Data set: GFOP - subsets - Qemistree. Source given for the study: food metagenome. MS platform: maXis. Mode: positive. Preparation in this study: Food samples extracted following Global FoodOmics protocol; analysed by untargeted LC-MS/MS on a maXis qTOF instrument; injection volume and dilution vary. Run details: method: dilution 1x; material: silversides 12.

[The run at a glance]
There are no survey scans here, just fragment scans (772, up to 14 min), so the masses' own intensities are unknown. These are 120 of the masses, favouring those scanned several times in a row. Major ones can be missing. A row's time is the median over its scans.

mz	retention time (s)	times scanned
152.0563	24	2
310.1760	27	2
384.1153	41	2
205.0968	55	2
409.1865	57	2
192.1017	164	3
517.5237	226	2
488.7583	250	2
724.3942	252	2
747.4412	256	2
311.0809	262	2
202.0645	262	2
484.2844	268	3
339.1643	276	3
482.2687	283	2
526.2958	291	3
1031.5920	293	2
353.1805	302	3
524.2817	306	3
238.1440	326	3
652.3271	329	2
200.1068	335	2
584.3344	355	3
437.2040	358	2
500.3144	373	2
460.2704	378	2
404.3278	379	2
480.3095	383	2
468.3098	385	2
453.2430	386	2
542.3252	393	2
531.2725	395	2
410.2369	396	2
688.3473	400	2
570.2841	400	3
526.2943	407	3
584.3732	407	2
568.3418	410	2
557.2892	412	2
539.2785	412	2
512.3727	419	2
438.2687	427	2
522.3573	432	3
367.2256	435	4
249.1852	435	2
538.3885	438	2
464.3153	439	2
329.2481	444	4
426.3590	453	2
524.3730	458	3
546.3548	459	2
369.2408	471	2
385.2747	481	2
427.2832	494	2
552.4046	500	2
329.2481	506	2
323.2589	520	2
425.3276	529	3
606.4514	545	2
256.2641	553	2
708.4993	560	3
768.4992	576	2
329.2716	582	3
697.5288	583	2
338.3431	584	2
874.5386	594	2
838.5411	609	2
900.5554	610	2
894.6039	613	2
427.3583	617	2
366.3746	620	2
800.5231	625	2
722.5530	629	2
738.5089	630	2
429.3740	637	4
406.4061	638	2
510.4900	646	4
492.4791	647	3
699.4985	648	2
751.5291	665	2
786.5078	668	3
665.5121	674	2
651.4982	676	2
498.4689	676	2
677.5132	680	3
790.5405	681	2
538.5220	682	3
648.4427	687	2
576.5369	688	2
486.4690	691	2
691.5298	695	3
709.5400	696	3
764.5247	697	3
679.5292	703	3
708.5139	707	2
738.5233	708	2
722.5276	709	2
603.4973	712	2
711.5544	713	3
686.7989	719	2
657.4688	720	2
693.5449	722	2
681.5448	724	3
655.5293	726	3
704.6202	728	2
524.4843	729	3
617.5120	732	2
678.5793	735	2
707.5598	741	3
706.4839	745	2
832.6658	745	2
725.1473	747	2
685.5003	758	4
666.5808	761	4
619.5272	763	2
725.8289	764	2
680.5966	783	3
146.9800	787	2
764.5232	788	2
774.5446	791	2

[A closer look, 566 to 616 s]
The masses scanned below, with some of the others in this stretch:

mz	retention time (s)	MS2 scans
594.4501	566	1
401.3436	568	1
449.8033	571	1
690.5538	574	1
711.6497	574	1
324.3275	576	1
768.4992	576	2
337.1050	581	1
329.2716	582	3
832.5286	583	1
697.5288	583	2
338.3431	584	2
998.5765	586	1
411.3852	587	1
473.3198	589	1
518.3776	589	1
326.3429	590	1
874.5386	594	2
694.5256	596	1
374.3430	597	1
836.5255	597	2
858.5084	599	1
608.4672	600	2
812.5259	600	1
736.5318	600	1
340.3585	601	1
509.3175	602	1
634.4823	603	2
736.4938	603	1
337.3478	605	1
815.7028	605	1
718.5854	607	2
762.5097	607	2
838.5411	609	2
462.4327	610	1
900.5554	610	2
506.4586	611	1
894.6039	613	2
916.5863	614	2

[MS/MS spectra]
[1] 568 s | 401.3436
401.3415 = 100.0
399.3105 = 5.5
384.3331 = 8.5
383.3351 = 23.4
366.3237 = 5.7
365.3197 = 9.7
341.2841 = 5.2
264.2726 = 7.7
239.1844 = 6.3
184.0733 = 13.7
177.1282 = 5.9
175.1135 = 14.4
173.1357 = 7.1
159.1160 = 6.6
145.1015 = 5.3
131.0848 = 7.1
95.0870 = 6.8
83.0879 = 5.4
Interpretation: Losses from the precursor: 2 H2O to 365.3197. Small ions: 159.1160 C12H15+, 145.1015 C11H13+, 131.0848 C10H11+.

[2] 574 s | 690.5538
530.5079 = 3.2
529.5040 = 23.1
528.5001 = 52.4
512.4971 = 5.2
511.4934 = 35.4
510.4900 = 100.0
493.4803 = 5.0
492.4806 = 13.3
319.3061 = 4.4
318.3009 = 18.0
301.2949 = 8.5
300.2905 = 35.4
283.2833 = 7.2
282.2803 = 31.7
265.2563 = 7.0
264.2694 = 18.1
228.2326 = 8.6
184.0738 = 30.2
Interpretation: Losses from the precursor: C6H10O5 to 528.5001, C6H12O6 to 510.4900. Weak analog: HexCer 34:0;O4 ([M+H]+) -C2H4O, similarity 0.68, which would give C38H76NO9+.

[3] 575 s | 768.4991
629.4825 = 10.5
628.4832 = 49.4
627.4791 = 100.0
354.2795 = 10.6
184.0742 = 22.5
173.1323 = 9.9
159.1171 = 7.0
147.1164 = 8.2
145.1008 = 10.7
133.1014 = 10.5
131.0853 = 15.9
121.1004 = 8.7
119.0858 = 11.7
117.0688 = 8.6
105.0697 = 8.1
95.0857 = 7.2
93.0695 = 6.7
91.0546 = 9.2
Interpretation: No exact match. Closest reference: PE 42:10 ([M+H]+ 812.5225), shifted by -44.0262 (-C2H4O). (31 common, 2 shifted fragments) Formula C45H70NO7P, [M+H]+. Treat the relationship as a lead only.
Peak formulas, by exact mass: m/z 91.0546 C7H7+; m/z 93.0695 C7H9+; m/z 95.0857 C7H11+; m/z 105.0697 C8H9+; m/z 117.0688 C9H9+; m/z 119.0858 C9H11+; m/z 121.1004 C9H13+; m/z 131.0853 C10H11+; m/z 133.1014 C10H13+; m/z 145.1008 C11H13+; m/z 147.1164 C11H15+; m/z 159.1171 C12H15+; m/z 173.1323 C13H17+; m/z 354.2795 C24H36NO+; m/z 627.4791 C43H63O3+ (loss of C2H8NO4P)

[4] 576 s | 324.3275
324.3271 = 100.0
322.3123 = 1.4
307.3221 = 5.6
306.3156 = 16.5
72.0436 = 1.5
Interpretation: Ion C21H42NO+, likely [M+H]+ of C21H41NO; structure open.
Peak formulas, by exact mass: m/z 72.0436 C3H6NO+; m/z 306.3156 C21H40N+ (loss of H2O); m/z 324.3271 C21H42NO+ (precursor)

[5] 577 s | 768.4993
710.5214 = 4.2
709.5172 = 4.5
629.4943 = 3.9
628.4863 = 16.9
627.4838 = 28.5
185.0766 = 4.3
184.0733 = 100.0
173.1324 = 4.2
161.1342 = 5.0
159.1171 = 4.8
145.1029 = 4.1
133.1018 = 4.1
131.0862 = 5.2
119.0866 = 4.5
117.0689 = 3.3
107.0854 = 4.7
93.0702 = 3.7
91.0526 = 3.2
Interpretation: Best ion formula, uncertain: C45H71NO7P+.
Peak formulas, by exact mass: m/z 107.0854 C8H11+; m/z 131.0862 C10H11+; m/z 133.1018 C10H13+; m/z 159.1171 C12H15+; m/z 173.1324 C13H17+; m/z 184.0733 C5H15NO4P+; m/z 628.4863 C39H67NO3P+ (loss of C6H4O4)

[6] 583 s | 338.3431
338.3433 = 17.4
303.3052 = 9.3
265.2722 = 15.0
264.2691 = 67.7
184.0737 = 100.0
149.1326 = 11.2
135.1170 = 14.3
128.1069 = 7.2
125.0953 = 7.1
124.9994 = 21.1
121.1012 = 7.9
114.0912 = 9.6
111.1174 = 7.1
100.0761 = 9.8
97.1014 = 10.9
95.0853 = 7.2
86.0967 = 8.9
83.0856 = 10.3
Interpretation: Small ions: 135.1170 C10H15+, 121.1012 C9H13+, 111.1174 C8H15+, 100.0761 C5H10NO+, 97.1014 C7H13+, 95.0853 C7H11+, 86.0967 C5H12N+, 83.0856 C6H11+.

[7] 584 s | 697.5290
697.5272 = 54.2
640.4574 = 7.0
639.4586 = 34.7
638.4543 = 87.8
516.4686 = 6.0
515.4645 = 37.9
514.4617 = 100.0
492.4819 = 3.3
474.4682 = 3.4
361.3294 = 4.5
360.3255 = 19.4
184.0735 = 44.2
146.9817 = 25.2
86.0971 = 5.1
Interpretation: Ion C37H75N2NaO6P+, likely [M+Na]+ of C37H75N2O6P; structure open.
Peak formulas, by exact mass: m/z 86.0971 C5H12N+; m/z 146.9817 C2H5NaO4P+; m/z 638.4543 C34H66NNaO6P+ (loss of C3H9N); m/z 697.5272 C37H75N2NaO6P+ (precursor)

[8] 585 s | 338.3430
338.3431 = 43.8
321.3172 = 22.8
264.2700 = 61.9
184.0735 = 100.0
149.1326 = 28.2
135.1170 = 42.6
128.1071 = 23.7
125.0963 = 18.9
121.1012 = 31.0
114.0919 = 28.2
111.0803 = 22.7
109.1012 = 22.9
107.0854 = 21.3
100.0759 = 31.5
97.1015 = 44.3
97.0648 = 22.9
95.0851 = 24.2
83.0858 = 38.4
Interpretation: Small ions: 135.1170 C10H15+, 121.1012 C9H13+, 114.0919 C6H12NO+, 109.1012 C8H13+, 107.0854 C8H11+, 97.1015 C7H13+, 95.0851 C7H11+, 83.0858 C6H11+.

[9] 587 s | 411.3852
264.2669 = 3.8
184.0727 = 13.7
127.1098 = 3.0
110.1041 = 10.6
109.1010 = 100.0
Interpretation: Best ion formula, uncertain: C26H51O3+. A better scan would help confirm this.
Peak formulas, by exact mass: m/z 109.1010 C8H13+

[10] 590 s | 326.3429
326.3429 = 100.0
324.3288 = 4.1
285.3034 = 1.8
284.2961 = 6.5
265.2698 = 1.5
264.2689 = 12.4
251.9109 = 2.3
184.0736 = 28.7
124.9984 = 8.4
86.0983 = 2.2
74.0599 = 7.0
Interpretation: Losses from the precursor: C3H6 to 284.2961. Small ions: 74.0599 C3H8NO+.

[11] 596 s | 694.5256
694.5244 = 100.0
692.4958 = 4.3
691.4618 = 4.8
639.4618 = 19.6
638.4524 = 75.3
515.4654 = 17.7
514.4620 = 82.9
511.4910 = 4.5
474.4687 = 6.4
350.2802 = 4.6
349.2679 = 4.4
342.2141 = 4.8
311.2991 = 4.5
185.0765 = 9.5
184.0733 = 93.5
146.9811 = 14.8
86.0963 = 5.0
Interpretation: Losses from the precursor: C6H12O6 to 514.4620. Small ions: 86.0963 C5H12N+.

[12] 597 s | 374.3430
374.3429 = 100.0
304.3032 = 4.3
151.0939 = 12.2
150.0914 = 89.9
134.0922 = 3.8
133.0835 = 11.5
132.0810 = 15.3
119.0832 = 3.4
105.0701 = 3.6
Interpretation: Best ion formula, uncertain: C25H44NO+.
Peak formulas, by exact mass: m/z 105.0701 C8H9+; m/z 132.0810 C9H10N+; m/z 150.0914 C9H12NO+; m/z 374.3429 C25H44NO+ (precursor)

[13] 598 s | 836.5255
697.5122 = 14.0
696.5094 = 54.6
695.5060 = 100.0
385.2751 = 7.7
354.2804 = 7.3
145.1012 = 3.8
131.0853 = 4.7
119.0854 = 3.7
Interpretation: [M+H]+ of PE 44:12, C49H74NO8P (rule-based lipid annotation).
Peak formulas, by exact mass: m/z 131.0853 C10H11+; m/z 354.2804 C24H36NO+; m/z 385.2751 C25H37O3+; m/z 695.5060 C47H67O4+ (loss of C2H8NO4P); m/z 696.5094 C43H71NO4P+ (loss of C6H4O4)

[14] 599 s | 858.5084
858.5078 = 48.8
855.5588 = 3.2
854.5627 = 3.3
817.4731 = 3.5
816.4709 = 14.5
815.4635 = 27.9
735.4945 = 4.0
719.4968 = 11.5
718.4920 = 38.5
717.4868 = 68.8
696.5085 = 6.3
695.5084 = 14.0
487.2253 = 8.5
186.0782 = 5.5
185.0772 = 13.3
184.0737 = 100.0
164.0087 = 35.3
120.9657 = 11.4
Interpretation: Elutes with scan 13, and the two masses fit one molecule, C49H74NO8P, as [M+H]+ there and [M+Na]+ here. That would make the ion C49H74NNaO8P+.
Peak formulas, by exact mass: m/z 164.0087 C2H8NNaO4P+; m/z 487.2253 C27H36O6P+; m/z 815.4635 C47H69NaO8P+ (loss of C2H5N); m/z 816.4709 C47H70NaO8P+•; m/z 858.5078 C49H74NNaO8P+ (precursor)

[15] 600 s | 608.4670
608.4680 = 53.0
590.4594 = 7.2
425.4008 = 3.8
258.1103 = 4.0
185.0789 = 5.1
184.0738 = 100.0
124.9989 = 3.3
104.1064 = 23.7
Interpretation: Lipid: LPC 24:0 (C32H66NO7P, [M+H]+). Branching and the place of the chain on the backbone are not determined.
Peak formulas, by exact mass: m/z 104.1064 C5H14NO+; m/z 184.0738 C5H15NO4P+; m/z 258.1103 C8H21NO6P+; m/z 608.4680 C32H67NO7P+ (precursor)

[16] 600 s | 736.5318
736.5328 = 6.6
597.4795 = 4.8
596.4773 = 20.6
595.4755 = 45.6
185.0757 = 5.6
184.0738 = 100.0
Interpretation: Lipid: PC O-34:6 (C42H74NO7P, [M+H]+).
Peak formulas, by exact mass: m/z 184.0738 C5H15NO4P+; m/z 595.4755 C39H63O4+; m/z 736.5328 C42H75NO7P+ (precursor)

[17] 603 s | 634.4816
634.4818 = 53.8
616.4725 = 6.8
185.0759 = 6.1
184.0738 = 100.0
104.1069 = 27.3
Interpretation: Ion C34H69NO7P+, likely [M+H]+ of C34H68NO7P; structure open. Likely class: Glycerophospholipids.
Peak formulas, by exact mass: m/z 104.1069 C5H14NO+; m/z 184.0738 C5H15NO4P+; m/z 616.4725 C34H67NO6P+ (loss of H2O); m/z 634.4818 C34H69NO7P+ (precursor)

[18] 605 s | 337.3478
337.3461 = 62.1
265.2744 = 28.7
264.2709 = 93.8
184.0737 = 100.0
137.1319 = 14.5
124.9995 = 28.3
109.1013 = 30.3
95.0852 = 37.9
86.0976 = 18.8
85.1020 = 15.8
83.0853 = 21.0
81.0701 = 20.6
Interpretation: Small ions: 137.1319 C10H17+, 109.1013 C8H13+, 95.0852 C7H11+, 85.1020 C6H13+, 83.0853 C6H11+, 81.0701 C6H9+.

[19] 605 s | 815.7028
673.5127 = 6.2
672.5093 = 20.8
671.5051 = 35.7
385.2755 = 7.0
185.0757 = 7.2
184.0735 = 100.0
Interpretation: SM 42:1;O2, C47H95N2O6P, [M+H]+; sphingomyelin by its class-specific fragments. Only the total of carbons and double bonds is known.
Peak formulas, by exact mass: m/z 184.0735 C5H15NO4P+

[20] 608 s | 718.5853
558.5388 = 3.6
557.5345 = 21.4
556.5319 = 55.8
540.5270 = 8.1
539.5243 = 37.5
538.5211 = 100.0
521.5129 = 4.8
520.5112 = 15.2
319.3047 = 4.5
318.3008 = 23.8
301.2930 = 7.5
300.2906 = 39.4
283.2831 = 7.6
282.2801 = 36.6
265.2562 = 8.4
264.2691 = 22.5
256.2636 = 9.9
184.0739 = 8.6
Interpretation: Ion C40H80NO9+, likely [M+H]+ of C40H79NO9; structure open.
Peak formulas, by exact mass: m/z 256.2636 C16H34NO+; m/z 264.2691 C18H34N+; m/z 282.2801 C18H36NO+; m/z 300.2906 C18H38NO2+; m/z 318.3008 C18H40NO3+; m/z 520.5112 C34H66NO2+ (loss of C6H14O7); m/z 538.5211 C34H68NO3+ (loss of C6H12O6); m/z 556.5319 C34H70NO4+ (loss of C6H10O5)

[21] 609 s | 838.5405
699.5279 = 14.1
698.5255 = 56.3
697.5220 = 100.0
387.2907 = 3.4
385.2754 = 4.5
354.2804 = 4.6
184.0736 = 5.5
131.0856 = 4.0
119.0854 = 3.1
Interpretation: The ion is C49H77NO8P+. Likely class: Glycerophospholipids.
Peak formulas, by exact mass: m/z 184.0736 C5H15NO4P+; m/z 354.2804 C24H36NO+; m/z 697.5220 C47H69O4+ (loss of C2H8NO4P); m/z 698.5255 C43H73NO4P+ (loss of C6H4O4)

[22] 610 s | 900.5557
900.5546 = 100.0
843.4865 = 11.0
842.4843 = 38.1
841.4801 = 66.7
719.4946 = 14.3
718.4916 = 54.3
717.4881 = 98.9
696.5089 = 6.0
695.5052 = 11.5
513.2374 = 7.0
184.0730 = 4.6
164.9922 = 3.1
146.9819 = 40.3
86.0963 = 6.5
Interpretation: Probably PC 44:12, C52H80NO8P, as [M+Na]+.
Peak formulas, by exact mass: m/z 86.0963 C5H12N+; m/z 146.9819 C2H5NaO4P+; m/z 841.4801 C49H71NaO8P+ (loss of C3H9N); m/z 842.4843 C49H72NaO8P+•; m/z 900.5546 C52H80NNaO8P+ (precursor)

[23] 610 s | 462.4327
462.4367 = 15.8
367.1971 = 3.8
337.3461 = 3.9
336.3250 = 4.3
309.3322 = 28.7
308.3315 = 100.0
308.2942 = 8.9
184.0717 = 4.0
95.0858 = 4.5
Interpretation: Candidate ion formulas, none certain: C30H56NO2+ 0.58. If right, neutral C30H55NO2, [M+H]+. If C30H56NO2+: fragment formulas: 336.3250 C22H42NO+, 308.3315 C21H42N+, 308.2942 C20H38NO+, 95.0858 C7H11+.

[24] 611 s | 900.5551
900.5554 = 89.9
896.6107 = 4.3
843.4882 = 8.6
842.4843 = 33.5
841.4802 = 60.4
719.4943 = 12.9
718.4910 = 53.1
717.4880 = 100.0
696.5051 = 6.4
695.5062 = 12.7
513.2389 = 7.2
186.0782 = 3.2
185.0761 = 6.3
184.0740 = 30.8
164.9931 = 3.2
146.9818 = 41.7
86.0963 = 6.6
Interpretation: Probably PC 44:12, C52H80NO8P, as [M+Na]+.
Peak formulas, by exact mass: m/z 86.0963 C5H12N+; m/z 146.9818 C2H5NaO4P+; m/z 841.4802 C49H71NaO8P+ (loss of C3H9N); m/z 842.4843 C49H72NaO8P+•; m/z 900.5554 C52H80NNaO8P+ (precursor)

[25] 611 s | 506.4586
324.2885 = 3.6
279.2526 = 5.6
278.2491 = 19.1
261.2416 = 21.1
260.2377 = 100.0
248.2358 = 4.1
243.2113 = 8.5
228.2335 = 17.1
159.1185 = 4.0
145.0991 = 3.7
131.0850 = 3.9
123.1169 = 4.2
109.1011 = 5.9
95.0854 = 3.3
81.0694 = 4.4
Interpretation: Tentatively the lipid Cer 32:3;O2 (C32H59NO3, [M+H]+).
Peak formulas, by exact mass: m/z 81.0694 C6H9+; m/z 109.1011 C8H13+; m/z 123.1169 C9H15+; m/z 228.2335 C14H30NO+; m/z 243.2113 C18H27+; m/z 248.2358 C17H30N+; m/z 260.2377 C18H30N+; m/z 278.2491 C18H32NO+

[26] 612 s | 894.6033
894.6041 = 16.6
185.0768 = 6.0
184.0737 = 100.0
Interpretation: Best ion formula, uncertain: C53H85NO8P+.
Peak formulas, by exact mass: m/z 184.0737 C5H15NO4P+; m/z 894.6041 C53H85NO8P+ (precursor)

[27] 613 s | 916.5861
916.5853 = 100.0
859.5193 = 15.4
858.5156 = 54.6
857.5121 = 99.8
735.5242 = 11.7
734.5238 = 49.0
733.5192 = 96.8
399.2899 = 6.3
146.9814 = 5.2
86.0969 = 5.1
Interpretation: Ion C53H84NNaO8P+, likely [M+Na]+ of C53H84NO8P; structure open. Likely class: Glycerophospholipids.
Peak formulas, by exact mass: m/z 86.0969 C5H12N+; m/z 146.9814 C2H5NaO4P+; m/z 399.2899 C26H39O3+; m/z 857.5121 C50H75NaO8P+ (loss of C3H9N); m/z 858.5156 C50H76NaO8P+•; m/z 916.5853 C53H84NNaO8P+ (precursor)

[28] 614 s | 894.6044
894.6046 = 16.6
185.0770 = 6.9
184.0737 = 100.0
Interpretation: Comes out with scan 27, and together they fit one molecule, C53H84NO8P, as [M+Na]+ there and [M+H]+ here. So this ion is probably C53H85NO8P+.
Peak formulas, by exact mass: m/z 184.0737 C5H15NO4P+; m/z 894.6046 C53H85NO8P+ (precursor)

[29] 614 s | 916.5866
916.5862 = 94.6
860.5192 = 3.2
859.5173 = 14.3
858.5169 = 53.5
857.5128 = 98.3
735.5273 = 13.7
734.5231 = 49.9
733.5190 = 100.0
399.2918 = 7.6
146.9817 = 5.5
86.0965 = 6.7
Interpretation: Ion C53H84NNaO8P+, likely [M+Na]+ of C53H84NO8P; structure open. Likely class: Glycerophospholipids.
Peak formulas, by exact mass: m/z 86.0965 C5H12N+; m/z 146.9817 C2H5NaO4P+; m/z 857.5128 C50H75NaO8P+ (loss of C3H9N); m/z 858.5169 C50H76NaO8P+•; m/z 916.5862 C53H84NNaO8P+ (precursor)

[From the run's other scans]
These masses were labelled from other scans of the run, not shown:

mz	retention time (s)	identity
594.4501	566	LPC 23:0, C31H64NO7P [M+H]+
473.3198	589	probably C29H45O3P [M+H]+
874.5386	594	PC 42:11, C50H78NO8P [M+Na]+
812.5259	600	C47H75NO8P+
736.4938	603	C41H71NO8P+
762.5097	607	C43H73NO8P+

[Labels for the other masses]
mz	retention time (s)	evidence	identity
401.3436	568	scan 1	no label
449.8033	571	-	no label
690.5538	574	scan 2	no label
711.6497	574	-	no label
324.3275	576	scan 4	probably C21H41NO [M+H]+
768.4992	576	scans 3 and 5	probably C45H70NO7P [M+H]+
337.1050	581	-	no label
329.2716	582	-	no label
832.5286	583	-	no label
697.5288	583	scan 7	probably C37H75N2O6P [M+Na]+
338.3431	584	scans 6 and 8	no label
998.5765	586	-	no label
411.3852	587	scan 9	tentatively C26H51O3+
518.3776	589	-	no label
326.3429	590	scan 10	no label
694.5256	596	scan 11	no label
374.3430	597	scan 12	tentatively C25H44NO+
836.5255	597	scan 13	PE 44:12, C49H74NO8P [M+H]+
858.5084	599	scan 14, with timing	probably [M+Na]+ of the molecule that gives 836.5255 (PE 44:12)
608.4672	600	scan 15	LPC 24:0, C32H66NO7P [M+H]+
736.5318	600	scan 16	PC O-34:6, C42H74NO7P [M+H]+
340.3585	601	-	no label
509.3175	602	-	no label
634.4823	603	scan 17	probably C34H68NO7P [M+H]+
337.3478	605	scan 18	no label
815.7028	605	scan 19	SM 42:1;O2, C47H95N2O6P [M+H]+
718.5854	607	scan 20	probably C40H79NO9 [M+H]+
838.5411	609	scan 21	C49H77NO8P+
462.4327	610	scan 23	no label
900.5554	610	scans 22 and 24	likely PC 44:12, C52H80NO8P [M+Na]+
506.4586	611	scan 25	tentatively Cer 32:3;O2, C32H59NO3 [M+H]+
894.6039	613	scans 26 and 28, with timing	probably [M+H]+ of the molecule that gives 916.5863 (C53H84NO8P)
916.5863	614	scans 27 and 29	probably C53H84NO8P [M+Na]+

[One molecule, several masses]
- At 597 s, 2 masses probably come from one molecule, PE 44:12 (C49H74NO8P): 836.5255 [M+H]+ and 858.5084 [M+Na]+.
- At 614 s, 2 masses probably come from one molecule, C53H84NO8P: 916.5863 [M+Na]+ and 894.6039 [M+H]+.